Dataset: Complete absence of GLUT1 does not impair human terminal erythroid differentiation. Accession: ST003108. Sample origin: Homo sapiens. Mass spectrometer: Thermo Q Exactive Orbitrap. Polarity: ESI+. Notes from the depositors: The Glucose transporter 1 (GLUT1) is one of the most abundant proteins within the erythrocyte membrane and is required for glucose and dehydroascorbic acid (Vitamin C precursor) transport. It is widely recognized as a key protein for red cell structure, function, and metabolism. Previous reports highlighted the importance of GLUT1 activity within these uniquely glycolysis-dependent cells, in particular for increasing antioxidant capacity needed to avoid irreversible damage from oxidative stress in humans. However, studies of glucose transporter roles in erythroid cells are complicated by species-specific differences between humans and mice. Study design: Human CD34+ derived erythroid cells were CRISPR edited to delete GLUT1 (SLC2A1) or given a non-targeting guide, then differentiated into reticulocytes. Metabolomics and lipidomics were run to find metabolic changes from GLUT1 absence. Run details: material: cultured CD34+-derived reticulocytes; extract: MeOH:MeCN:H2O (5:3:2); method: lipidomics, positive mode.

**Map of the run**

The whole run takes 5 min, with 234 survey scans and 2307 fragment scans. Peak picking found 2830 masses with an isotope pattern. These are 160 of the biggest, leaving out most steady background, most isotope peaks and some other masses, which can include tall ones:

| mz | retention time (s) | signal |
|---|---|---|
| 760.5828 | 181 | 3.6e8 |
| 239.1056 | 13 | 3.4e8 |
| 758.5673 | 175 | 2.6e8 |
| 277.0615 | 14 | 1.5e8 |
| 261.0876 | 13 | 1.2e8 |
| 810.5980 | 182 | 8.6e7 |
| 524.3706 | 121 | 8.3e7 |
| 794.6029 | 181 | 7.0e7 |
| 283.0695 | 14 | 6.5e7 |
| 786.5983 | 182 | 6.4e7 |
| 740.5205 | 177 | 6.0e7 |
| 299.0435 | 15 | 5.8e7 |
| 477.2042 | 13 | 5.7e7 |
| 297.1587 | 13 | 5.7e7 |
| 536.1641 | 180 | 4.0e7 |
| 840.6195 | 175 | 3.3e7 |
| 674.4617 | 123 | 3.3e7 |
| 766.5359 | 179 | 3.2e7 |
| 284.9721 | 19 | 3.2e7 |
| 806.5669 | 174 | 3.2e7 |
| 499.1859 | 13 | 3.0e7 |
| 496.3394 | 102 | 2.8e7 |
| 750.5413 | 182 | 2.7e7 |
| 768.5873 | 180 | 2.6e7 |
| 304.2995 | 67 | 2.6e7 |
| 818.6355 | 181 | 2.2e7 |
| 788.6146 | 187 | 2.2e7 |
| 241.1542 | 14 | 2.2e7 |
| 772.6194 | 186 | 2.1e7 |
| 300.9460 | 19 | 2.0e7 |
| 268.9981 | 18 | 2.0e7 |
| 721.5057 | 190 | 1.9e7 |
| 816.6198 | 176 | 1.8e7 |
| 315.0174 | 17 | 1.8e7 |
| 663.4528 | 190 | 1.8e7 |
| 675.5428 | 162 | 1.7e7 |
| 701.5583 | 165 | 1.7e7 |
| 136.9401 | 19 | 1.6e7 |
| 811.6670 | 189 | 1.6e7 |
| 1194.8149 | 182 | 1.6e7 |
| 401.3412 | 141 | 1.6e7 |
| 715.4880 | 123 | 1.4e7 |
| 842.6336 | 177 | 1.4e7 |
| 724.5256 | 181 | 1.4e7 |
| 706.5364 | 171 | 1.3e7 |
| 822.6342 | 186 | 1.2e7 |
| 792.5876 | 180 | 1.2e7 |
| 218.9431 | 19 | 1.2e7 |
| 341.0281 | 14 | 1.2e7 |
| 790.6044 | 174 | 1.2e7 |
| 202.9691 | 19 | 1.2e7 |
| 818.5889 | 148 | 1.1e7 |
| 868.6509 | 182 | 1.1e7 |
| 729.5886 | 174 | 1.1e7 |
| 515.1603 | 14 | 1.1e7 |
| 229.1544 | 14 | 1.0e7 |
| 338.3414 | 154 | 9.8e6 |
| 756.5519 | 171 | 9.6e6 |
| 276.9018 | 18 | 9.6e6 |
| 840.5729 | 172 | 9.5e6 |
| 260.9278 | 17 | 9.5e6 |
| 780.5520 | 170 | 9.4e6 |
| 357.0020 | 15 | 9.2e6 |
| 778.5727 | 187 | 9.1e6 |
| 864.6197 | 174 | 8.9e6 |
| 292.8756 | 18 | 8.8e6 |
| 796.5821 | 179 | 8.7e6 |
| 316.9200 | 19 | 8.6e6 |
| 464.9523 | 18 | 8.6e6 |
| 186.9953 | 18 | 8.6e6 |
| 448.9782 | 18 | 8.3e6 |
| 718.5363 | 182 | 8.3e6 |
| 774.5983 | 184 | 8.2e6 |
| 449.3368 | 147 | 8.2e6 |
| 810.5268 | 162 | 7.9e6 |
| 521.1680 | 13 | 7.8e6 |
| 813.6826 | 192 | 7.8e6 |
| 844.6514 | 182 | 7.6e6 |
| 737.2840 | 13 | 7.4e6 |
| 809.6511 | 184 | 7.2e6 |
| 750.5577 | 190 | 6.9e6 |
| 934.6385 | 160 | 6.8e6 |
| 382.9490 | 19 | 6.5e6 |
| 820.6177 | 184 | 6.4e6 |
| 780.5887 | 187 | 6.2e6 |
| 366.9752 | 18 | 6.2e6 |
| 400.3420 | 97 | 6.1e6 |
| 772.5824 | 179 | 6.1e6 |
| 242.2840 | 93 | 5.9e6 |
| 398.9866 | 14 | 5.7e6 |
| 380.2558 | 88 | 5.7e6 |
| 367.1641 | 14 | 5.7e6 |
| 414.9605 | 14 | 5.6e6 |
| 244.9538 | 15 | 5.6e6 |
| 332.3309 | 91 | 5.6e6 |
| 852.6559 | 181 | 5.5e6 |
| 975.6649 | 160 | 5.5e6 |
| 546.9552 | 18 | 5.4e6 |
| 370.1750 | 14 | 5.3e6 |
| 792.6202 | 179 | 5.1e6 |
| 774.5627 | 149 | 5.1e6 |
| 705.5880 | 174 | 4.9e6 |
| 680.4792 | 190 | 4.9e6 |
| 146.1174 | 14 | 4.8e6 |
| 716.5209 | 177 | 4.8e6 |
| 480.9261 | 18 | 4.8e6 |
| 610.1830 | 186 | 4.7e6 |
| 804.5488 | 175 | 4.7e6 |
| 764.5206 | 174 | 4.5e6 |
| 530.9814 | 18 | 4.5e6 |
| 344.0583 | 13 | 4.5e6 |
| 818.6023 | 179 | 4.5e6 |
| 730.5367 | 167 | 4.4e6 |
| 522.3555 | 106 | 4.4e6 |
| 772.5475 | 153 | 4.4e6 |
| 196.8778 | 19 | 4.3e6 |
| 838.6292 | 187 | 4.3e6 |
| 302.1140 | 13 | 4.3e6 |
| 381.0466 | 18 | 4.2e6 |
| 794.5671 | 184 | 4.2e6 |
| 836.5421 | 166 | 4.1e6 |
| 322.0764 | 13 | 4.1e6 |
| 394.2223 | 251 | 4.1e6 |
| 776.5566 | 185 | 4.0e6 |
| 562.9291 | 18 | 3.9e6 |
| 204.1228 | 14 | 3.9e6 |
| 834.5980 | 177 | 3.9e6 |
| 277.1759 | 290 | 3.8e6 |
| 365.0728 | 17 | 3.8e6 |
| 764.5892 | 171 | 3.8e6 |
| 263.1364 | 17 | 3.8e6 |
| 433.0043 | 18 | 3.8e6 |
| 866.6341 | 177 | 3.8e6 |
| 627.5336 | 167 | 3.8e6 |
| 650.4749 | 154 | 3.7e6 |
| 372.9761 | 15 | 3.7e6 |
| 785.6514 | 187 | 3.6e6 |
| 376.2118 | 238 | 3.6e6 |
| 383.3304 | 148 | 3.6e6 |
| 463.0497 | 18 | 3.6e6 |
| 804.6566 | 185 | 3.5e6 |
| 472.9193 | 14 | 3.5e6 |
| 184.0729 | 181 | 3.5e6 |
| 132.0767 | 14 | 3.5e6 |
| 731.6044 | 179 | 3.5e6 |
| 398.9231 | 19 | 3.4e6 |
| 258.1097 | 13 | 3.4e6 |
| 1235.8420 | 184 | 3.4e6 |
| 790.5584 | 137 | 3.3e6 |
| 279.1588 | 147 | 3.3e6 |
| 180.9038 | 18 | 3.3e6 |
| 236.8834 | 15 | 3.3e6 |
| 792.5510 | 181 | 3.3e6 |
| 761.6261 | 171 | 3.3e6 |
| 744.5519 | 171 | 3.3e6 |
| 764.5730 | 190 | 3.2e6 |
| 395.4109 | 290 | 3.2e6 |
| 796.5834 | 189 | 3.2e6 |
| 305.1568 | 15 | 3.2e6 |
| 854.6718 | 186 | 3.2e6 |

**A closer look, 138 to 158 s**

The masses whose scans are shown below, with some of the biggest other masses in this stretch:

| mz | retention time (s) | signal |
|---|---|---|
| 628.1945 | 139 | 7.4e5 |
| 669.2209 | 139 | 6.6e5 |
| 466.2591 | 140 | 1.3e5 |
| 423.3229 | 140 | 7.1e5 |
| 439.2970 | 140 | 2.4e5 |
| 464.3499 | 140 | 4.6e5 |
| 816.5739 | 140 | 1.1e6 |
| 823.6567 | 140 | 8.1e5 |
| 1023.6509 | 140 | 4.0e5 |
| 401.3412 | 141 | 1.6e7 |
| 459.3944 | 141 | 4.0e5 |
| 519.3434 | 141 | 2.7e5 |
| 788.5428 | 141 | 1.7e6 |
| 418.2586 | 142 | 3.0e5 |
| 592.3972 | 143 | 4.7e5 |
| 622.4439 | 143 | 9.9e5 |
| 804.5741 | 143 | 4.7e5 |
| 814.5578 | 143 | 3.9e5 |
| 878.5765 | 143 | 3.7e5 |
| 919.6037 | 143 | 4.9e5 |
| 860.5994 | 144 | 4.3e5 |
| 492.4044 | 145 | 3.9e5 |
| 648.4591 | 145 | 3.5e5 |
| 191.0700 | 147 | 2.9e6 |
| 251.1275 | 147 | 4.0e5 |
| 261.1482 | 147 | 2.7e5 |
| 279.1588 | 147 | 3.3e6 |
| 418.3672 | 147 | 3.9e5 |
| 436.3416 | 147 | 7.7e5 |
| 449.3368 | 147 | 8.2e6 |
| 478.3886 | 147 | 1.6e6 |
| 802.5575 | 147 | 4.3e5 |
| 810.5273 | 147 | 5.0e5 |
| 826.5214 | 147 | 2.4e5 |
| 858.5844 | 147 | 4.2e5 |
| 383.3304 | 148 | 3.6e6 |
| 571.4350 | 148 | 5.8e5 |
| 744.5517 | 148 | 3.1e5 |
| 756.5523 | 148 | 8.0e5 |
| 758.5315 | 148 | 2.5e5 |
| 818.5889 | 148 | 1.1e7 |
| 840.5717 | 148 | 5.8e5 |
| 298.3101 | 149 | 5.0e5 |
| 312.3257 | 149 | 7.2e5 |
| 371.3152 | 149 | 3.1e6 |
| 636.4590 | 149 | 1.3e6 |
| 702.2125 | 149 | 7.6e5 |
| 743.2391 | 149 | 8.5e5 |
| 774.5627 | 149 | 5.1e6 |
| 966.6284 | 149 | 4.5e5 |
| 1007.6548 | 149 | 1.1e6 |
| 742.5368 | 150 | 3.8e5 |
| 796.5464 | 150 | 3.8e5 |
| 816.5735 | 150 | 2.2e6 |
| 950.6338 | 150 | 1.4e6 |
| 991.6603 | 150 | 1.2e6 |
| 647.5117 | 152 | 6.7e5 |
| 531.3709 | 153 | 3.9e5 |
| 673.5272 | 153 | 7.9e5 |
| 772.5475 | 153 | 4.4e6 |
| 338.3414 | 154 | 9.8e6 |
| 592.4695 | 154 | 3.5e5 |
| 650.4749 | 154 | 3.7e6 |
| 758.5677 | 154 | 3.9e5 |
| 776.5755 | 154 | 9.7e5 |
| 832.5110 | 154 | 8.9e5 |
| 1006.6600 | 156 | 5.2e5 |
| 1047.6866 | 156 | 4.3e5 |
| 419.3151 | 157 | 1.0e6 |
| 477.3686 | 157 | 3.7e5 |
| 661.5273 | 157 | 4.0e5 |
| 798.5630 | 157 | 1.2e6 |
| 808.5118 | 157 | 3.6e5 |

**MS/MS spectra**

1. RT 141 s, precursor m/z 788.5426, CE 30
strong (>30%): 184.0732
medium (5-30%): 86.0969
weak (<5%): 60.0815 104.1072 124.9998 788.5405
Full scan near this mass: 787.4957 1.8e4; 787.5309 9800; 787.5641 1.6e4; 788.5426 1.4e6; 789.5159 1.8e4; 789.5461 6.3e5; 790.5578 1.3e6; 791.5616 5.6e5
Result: Likely the lipid PS 36:2 (C42H78NO10P, [M+H]+).
Assigned peaks: 788.5405 = C42H79NO10P+ (precursor); 184.0732 = C5H15NO4P+; 86.0969 = C5H12N+

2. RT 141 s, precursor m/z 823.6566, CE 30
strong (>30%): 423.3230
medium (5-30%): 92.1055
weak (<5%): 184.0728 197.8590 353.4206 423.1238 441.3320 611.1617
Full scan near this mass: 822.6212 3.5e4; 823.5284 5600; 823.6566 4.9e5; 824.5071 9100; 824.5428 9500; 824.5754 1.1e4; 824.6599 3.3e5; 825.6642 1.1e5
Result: Ion formula C54H88NaO4+; adduct and structure open. Another ion of the same compound would help confirm this.

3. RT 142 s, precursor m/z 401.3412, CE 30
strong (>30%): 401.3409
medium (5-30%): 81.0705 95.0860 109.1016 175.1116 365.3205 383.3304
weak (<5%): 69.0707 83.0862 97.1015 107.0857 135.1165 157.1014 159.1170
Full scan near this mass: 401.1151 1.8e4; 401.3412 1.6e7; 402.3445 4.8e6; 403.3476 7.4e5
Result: Ion formula C27H45O2+; adduct and structure open.
Assigned peaks: 401.3409 = C27H45O2+ (precursor); 365.3205 = C27H41+ loss of 2 H2O; 175.1116 = C12H15O+; 159.1170 = C12H15+; 157.1014 = C12H13+; 135.1165 = C10H15+; 109.1016 = C8H13+; 107.0857 = C8H11+; 97.1015 = C7H13+; 95.0860 = C7H11+; 83.0862 = C6H11+; 81.0705 = C6H9+; 69.0707 = C5H9+

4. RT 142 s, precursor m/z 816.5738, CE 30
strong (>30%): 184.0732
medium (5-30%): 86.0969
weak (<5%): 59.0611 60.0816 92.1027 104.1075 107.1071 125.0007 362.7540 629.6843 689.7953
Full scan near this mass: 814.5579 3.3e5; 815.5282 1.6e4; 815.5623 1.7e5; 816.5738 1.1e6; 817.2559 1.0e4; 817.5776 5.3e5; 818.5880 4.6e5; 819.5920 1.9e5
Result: Best ion formula, uncertain: C44H83NO10P+. Class: Glycerophospholipids.
Assigned peaks: 184.0732 = C5H15NO4P+; 86.0969 = C5H12N+

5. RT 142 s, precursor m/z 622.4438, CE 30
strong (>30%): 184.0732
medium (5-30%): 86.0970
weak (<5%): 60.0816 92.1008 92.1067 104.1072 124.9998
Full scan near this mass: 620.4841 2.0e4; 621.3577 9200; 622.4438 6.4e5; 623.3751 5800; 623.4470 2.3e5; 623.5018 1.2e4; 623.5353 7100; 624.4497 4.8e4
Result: Fragments are those of a phosphatidylcholine. Mass fits PC 24:0, C32H64NO8P, as [M+H]+.
Assigned peaks: 184.0732 = C5H15NO4P+; 86.0970 = C5H12N+

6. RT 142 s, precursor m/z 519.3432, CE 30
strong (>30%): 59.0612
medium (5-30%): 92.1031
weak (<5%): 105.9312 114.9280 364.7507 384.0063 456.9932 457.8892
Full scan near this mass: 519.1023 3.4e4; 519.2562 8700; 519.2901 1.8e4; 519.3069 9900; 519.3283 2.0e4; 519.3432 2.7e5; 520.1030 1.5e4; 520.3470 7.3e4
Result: Best ion formula, uncertain: C29H47N2O6+. Another ion of the same compound would help confirm this.
Assigned peaks: 59.0612 = C2H7N2+

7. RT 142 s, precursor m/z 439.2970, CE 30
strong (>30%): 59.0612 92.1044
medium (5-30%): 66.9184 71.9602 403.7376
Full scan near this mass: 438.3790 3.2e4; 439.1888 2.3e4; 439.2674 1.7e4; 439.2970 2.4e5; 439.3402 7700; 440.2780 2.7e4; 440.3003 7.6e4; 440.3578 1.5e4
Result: Comes out with scan 3, and the two masses fit one molecule, C27H44O2, as [M+H]+ there and [M+K]+ here. The ion is then C27H44KO2+.

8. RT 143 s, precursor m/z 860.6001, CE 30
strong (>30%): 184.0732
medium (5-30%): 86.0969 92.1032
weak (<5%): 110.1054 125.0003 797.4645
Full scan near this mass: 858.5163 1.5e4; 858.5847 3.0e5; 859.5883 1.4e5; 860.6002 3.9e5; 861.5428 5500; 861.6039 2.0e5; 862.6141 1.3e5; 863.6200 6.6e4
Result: Best ion formula, uncertain: C46H87NO11P+. A better scan would help confirm this.
Assigned peaks: 184.0732 = C5H15NO4P+; 86.0969 = C5H12N+

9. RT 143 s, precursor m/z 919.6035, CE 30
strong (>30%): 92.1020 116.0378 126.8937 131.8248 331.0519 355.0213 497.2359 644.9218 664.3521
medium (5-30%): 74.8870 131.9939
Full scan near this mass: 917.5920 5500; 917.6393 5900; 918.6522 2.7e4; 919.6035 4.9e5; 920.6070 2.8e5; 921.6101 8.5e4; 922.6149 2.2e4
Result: Best ion formula, uncertain: C54H83N2O10+. Another ion of the same compound would help confirm this. Some main peaks are unassigned, so the spectrum may be mixed.

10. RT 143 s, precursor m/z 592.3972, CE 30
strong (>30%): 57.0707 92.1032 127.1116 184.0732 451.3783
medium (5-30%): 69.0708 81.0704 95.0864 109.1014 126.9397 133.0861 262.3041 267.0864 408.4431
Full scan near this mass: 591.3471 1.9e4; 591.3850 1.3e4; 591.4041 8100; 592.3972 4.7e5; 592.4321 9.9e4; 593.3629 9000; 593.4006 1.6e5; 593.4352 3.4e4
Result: Ion formula C30H59NO8P+; adduct and structure open.
Assigned peaks: 451.3783 = C28H51O4+ loss of C2H8NO4P; 184.0732 = C5H15NO4P+; 127.1116 = C8H15O+; 109.1014 = C8H13+; 95.0864 = C7H11+; 81.0704 = C6H9+; 69.0708 = C5H9+; 57.0707 = C4H9+

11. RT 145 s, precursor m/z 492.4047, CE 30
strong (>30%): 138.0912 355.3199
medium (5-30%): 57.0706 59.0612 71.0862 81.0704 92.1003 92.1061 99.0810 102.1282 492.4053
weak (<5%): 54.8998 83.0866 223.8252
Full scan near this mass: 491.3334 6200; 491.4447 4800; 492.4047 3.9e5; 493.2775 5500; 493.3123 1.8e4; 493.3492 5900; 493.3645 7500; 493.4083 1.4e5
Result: Best ion formula, uncertain: C30H54NO4+.
Assigned peaks: 492.4053 = C30H54NO4+ (precursor); 138.0912 = C8H12NO+; 102.1282 = C6H16N+; 99.0810 = C6H11O+; 83.0866 = C6H11+; 81.0704 = C6H9+; 71.0862 = C5H11+; 57.0706 = C4H9+

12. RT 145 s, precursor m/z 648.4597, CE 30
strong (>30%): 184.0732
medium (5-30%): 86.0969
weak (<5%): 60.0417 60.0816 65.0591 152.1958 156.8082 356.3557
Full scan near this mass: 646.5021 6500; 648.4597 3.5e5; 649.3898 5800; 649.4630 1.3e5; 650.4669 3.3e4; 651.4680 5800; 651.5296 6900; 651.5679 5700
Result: [M+H]+ of PC 26:1, C34H66NO8P (rule-based lipid annotation).
Assigned peaks: 184.0732 = C5H15NO4P+; 86.0969 = C5H12N+

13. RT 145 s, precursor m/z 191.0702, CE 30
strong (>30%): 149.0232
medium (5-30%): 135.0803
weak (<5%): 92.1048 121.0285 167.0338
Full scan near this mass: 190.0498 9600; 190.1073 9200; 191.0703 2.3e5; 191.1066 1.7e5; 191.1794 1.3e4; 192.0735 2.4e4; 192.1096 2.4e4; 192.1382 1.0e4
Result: Ion formula C11H11O3+; adduct and structure open.
Assigned peaks: 149.0232 = C8H5O3+ loss of C3H6; 135.0803 = C9H11O+ loss of C2O2
Possible structures for C11H12O4 [M+H-H2O]+ (probability): 2-propoxycarbonylbenzoic acid, CCCOC(=O)c1ccccc1C(=O)O: 24%; not listed: 76%

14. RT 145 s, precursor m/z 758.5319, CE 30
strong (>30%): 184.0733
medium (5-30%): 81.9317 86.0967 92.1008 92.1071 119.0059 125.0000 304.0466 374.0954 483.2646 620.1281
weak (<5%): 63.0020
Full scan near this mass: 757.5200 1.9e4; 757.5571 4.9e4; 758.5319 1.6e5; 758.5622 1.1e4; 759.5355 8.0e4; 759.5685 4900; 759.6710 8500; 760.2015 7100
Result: Best ion formula, uncertain: C41H77NO9P+.
Assigned peaks: 184.0733 = C5H15NO4P+; 125.0000 = C2H6O4P+; 86.0967 = C5H12N+

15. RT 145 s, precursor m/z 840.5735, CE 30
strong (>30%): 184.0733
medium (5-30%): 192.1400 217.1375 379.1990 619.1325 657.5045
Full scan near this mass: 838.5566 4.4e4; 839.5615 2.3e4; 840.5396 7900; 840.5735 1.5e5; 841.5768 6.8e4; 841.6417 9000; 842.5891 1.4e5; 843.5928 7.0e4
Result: Likely the lipid PC 38:5;O2 (C46H82NO10P, [M+H]+).
Assigned peaks: 657.5045 = C41H70O4P+ loss of C5H13NO6; 184.0733 = C5H15NO4P+

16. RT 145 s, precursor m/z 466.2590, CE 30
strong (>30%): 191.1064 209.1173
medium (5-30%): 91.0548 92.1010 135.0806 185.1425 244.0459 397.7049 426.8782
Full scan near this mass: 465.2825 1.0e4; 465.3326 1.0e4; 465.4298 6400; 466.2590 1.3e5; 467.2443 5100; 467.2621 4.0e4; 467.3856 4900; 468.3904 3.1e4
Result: C28H36NO5+; most likely C28H32O5 as [M+NH4]+. No structure assigned.
Assigned peaks: 209.1173 = C12H17O3+; 191.1064 = C12H15O2+; 135.0806 = C9H11O+; 91.0548 = C7H7+
Possible structures for C28H32O5 [M+NH4]+ (probability): CC(C)(c1ccc(OCC(O)COCc2ccccc2)cc1)c1ccc(OCC2CO2)cc1 (in silico): 19%; not listed: 81%

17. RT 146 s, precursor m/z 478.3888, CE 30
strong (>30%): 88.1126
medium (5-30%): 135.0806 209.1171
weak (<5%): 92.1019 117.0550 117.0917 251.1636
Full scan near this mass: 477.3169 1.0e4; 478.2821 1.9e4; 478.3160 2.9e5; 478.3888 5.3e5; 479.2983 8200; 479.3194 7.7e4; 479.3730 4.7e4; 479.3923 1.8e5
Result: Best ion formula, uncertain: C29H52NO4+.
Assigned peaks: 209.1171 = C12H17O3+; 135.0806 = C9H11O+; 88.1126 = C5H14N+

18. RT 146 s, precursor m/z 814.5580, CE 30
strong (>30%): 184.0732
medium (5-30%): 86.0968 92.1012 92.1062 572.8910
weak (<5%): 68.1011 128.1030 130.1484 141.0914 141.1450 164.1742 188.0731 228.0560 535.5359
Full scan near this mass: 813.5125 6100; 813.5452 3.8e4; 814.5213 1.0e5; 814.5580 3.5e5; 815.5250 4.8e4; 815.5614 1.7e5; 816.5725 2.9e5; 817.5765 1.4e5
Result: C44H81NO10P+; most likely C44H82NO11P as [M+H-H2O]+. No structure assigned.
Assigned peaks: 184.0732 = C5H15NO4P+; 86.0968 = C5H12N+
Possible structures (probability): p-isopgf2-pc, CCCCCCCCCCCCCCCC(=O)OCC(COP(=O)([O-])OCC[N+](C)(C)C)OC(=O)CCCC=CCC1C(O)CC(O)C1C=CC(O)CCCCC as [M+H-H2O]+: 11%; CCC=CCC(O)C=CC1C2CC(OO2)C1CC=CCCCC(=O)OC(COCCCCCCCCCCCCCCCC)COP(=O)([O-])OCC[N+](C)(C)C as [M+H]+: 4%; CCCCCCCCCCCCCCC=COCC(COP(=O)([O-])OCC[N+](C)(C)C)OC(=O)CCCC=CCC1C(O)CC(=O)C1C=CC(O)CCCCC as [M+H]+: 4%; not listed: 81%

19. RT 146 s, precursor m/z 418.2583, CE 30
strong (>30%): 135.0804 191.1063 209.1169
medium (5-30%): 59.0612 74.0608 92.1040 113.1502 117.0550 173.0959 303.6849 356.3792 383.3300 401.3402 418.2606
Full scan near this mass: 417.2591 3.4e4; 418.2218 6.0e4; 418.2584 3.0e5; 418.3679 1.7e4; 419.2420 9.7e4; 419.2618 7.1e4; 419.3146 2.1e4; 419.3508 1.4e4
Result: Best ion formula, uncertain: C24H36NO5+. Another ion of the same compound would help confirm this.

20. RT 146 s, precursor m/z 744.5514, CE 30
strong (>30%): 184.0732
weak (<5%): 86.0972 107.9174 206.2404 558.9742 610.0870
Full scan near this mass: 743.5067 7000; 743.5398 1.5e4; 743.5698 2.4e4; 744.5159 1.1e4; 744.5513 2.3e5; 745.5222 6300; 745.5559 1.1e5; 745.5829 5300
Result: Best ion formula, uncertain: C41H79NO8P+.
Assigned peaks: 184.0732 = C5H15NO4P+; 86.0972 = C5H12N+

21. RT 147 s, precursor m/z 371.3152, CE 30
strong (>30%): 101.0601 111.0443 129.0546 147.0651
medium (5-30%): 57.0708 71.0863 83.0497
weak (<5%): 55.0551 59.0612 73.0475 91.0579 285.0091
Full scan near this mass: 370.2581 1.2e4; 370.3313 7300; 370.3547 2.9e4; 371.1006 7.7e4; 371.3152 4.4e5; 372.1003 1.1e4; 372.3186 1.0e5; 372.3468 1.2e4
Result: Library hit: Di(2-ethylhexyl) adipate; C22H42O4; [M+H]+; CCCCC(CC)COC(=O)CCCCC(=O)OCC(CC)CCCC.
Assigned peaks: 147.0651 = C6H11O4+; 129.0546 = C6H9O3+; 111.0443 = C6H7O2+; 101.0601 = C5H9O2+; 83.0497 = C5H7O+; 71.0863 = C5H11+; 57.0708 = C4H9+; 55.0551 = C4H7+

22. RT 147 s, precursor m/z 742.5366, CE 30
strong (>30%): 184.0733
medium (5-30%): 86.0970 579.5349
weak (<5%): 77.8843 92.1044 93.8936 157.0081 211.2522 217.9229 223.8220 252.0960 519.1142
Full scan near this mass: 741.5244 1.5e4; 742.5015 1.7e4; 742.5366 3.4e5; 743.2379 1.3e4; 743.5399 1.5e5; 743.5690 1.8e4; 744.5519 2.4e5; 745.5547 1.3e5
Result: Best ion formula, uncertain: C41H77NO8P+.
Assigned peaks: 579.5349 = C37H71O4+ loss of C4H6NO4P; 184.0733 = C5H15NO4P+; 86.0970 = C5H12N+

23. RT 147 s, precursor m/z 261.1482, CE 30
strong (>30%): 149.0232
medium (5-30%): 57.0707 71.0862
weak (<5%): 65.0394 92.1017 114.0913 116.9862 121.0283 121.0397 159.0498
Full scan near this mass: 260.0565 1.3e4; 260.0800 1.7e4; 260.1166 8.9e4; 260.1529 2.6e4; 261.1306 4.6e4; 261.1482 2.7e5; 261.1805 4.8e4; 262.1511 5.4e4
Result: Tentatively MEHP, CCCCC(CC)COC(=O)c1ccccc1C(=O)O (C16H22O4, [M+H-H2O]+).
Assigned peaks: 149.0232 = C8H5O3+ loss of C8H16; 121.0283 = C7H5O2+ loss of C9H16O; 71.0862 = C5H11+ loss of C11H10O3; 57.0707 = C4H9+
Possible structures for C16H22O4 [M+H-H2O]+ (probability): MEHP, CCCCC(CC)COC(=O)c1ccccc1C(=O)O: 65%; Octyl hydrogen phthalate, CCCCCCCCOC(=O)c1ccccc1C(=O)O: 9%; not listed: 26%

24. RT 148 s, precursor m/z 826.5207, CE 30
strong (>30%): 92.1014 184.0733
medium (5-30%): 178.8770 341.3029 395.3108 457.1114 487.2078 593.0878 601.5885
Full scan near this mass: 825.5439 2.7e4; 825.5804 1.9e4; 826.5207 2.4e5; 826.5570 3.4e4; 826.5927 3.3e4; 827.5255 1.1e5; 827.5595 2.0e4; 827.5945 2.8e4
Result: Best ion formula, uncertain: C42H78NNaO11P+. Another ion of the same compound would help confirm this.
Assigned peaks: 487.2078 = C21H37NaO9P+

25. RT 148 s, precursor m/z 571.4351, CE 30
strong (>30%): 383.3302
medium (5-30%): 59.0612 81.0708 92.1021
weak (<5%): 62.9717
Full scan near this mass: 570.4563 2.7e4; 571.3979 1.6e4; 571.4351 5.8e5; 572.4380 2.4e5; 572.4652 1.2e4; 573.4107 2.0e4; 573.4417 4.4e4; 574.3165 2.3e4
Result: No formula scored well. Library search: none.

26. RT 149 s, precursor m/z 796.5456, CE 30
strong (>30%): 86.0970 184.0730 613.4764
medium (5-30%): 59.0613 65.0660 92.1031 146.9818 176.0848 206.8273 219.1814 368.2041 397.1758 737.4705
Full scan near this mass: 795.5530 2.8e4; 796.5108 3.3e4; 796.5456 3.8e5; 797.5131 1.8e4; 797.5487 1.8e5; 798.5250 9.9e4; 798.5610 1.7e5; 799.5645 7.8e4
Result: Best ion formula, uncertain: C42H80NNaO9P+. Another ion of the same compound would help confirm this.
Assigned peaks: 397.1758 = C18H31NaO6P+; 146.9818 = C2H5NaO4P+; 86.0970 = C5H12N+

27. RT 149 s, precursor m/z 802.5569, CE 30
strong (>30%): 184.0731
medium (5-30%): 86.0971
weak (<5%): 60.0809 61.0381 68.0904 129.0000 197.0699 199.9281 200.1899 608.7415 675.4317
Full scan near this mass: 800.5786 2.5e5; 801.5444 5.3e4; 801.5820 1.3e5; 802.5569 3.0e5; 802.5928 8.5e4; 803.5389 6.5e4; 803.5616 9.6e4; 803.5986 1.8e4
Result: Best ion formula, uncertain: C43H81NO10P+. A better scan would help confirm this.
Assigned peaks: 184.0731 = C5H15NO4P+; 86.0971 = C5H12N+

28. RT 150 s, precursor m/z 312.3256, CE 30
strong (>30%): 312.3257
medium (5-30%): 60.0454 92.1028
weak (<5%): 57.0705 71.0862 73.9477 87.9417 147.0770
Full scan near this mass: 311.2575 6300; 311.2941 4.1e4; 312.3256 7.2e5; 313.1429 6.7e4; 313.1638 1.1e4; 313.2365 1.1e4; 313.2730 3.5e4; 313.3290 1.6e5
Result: Best ion formula, uncertain: C20H42NO+.
Assigned peaks: 312.3257 = C20H42NO+ (precursor); 71.0862 = C5H11+; 60.0454 = C2H6NO+; 57.0705 = C4H9+
Possible structures for C20H41NO [M+H]+ (probability): N-octadecylacetamide, CCCCCCCCCCCCCCCCCCNC(C)=O: 14%; N-octadecan-2-ylacetamide, CCCCCCCCCCCCCCCCC(C)NC(C)=O: 6%; not listed: 80%

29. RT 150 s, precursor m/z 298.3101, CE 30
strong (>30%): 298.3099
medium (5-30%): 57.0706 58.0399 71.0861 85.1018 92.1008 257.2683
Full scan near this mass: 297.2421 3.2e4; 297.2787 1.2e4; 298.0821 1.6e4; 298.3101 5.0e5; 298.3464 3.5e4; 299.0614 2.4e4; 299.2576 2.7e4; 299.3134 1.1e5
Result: Ion formula C19H40NO+; adduct and structure open.

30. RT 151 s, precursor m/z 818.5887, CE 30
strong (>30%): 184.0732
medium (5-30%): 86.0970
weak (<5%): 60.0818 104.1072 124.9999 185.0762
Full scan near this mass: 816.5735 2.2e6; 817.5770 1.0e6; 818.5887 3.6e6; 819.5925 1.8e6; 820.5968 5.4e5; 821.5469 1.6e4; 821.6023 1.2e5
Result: A weak lead: PC 36:2;O2, C44H84NO10P, [M+H]+.
Assigned peaks: 184.0732 = C5H15NO4P+; 86.0970 = C5H12N+

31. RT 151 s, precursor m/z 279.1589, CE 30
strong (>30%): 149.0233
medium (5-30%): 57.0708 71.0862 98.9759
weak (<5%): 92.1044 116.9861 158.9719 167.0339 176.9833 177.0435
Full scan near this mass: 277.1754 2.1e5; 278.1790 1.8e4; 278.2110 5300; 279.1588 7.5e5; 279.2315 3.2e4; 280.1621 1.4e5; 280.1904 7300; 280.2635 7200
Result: Tentatively MEHP, CCCCC(CC)COC(=O)c1ccccc1C(=O)O (C16H22O4, [M+H]+).
Assigned peaks: 149.0233 = C8H5O3+ loss of C8H18O; 71.0862 = C5H11+; 57.0708 = C4H9+
Possible structures for C16H22O4 [M+H]+ (probability): MEHP, CCCCC(CC)COC(=O)c1ccccc1C(=O)O: 55%; Dibutyl phthalate, CCCCOC(=O)c1ccccc1C(=O)OCCCC: 8%; Octyl hydrogen phthalate, CCCCCCCCOC(=O)c1ccccc1C(=O)O: 6%; Diisobutyl phthalate, CC(C)COC(=O)c1ccccc1C(=O)OCC(C)C: 4%; not listed: 27%

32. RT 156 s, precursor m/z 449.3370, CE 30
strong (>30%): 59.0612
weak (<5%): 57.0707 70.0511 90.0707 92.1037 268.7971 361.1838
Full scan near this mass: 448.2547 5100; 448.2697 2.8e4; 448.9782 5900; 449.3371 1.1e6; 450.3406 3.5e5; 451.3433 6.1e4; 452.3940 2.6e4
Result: Best ion formula, uncertain: C26H45N2O4+. A better scan would help confirm this.
Assigned peaks: 59.0612 = C2H7N2+

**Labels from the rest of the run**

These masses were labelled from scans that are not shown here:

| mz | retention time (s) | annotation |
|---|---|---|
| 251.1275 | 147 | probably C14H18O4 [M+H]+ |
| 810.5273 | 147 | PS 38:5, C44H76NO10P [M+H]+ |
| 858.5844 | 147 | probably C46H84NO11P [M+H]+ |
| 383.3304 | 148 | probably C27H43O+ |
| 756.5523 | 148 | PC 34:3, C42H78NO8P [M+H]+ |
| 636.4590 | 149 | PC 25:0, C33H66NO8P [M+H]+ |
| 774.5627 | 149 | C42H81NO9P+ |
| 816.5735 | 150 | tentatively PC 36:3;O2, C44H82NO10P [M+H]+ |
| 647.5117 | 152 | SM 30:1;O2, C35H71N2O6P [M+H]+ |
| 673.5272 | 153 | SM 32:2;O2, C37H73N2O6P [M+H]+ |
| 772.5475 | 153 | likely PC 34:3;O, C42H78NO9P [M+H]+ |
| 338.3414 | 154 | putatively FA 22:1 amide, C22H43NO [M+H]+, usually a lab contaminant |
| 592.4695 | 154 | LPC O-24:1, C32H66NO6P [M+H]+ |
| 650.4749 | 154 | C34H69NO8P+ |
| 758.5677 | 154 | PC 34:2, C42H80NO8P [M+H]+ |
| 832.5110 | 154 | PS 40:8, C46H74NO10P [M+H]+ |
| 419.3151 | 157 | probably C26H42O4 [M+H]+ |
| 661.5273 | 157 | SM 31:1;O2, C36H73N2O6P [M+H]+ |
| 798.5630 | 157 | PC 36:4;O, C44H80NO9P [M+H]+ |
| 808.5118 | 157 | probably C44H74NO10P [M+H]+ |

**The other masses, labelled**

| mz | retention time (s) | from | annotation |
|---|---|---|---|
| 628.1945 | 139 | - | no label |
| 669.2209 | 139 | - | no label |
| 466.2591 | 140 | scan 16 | probably C28H32O5 [M+NH4]+ |
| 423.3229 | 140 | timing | probably [M+Na]+ of the molecule that gives 401.3412 (C27H44O2) |
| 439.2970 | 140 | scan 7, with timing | probably [M+K]+ of the molecule that gives 401.3412 (C27H44O2) |
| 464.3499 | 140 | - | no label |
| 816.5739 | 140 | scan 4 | tentatively C44H83NO10P+ |
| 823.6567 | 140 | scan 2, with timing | probably [2M+Na]+ of the molecule that gives 401.3412 (C27H44O2) |
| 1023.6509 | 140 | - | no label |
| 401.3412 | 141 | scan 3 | C27H45O2+, which with 423.3229, 439.2970 and 823.6567 fits [M+H]+ of C27H44O2 |
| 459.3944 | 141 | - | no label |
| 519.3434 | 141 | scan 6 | tentatively C29H47N2O6+ |
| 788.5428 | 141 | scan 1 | likely PS 36:2, C42H78NO10P [M+H]+ |
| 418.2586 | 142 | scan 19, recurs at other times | tentatively C24H36NO5+ (perhaps background, or a peak's tail) |
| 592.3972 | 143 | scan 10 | C30H59NO8P+ |
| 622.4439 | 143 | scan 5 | PC 24:0, C32H64NO8P [M+H]+ |
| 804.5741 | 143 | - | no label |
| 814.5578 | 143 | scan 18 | probably C44H82NO11P [M+H-H2O]+ |
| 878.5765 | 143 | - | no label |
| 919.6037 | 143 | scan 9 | tentatively C54H83N2O10+ (the spectrum may be mixed) |
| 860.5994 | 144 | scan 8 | tentatively C46H87NO11P+ |
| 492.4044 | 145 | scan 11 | tentatively C30H54NO4+ |
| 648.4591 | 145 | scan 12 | PC 26:1, C34H66NO8P [M+H]+ |
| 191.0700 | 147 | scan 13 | C11H11O3+ |
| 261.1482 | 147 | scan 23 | tentatively MEHP, C16H22O4 [M+H-H2O]+, usually a lab contaminant |
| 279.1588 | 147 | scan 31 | tentatively MEHP, C16H22O4 [M+H]+, usually a lab contaminant |
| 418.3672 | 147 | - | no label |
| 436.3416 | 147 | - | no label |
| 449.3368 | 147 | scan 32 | tentatively C26H45N2O4+ |
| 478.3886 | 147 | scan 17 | tentatively C29H52NO4+ |
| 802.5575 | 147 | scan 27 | tentatively C43H81NO10P+ |
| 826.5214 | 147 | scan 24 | tentatively C42H78NNaO11P+ |
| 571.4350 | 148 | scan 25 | no label |
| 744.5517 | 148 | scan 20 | tentatively C41H79NO8P+ |
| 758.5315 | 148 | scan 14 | tentatively C41H77NO9P+ |
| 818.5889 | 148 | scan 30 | tentatively PC 36:2;O2, C44H84NO10P [M+H]+ |
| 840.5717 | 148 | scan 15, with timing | likely PC 38:5;O2, C46H82NO10P [M+H]+, though it may just be [M+Na]+ of the molecule that gives 818.5889 (tentatively PC 36:2;O2) |
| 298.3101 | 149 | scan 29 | probably C19H40NO+ |
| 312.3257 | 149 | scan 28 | tentatively C20H42NO+ |
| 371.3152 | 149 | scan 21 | putatively Di(2-ethylhexyl) adipate, C22H42O4 [M+H]+, usually a lab contaminant |
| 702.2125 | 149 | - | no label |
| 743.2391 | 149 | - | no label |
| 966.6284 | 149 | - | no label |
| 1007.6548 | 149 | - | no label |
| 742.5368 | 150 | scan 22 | tentatively C41H77NO8P+ |
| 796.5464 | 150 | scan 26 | tentatively C42H80NNaO9P+ |
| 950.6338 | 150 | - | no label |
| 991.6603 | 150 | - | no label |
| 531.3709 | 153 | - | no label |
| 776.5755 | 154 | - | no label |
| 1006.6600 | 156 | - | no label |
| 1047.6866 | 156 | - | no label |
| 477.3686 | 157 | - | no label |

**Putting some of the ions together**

- At 141 s, 4 masses probably come from one molecule, C27H44O2: 401.3412 [M+H]+, 423.3229 [M+Na]+, 439.2970 [M+K]+ and 823.6567 [2M+Na]+.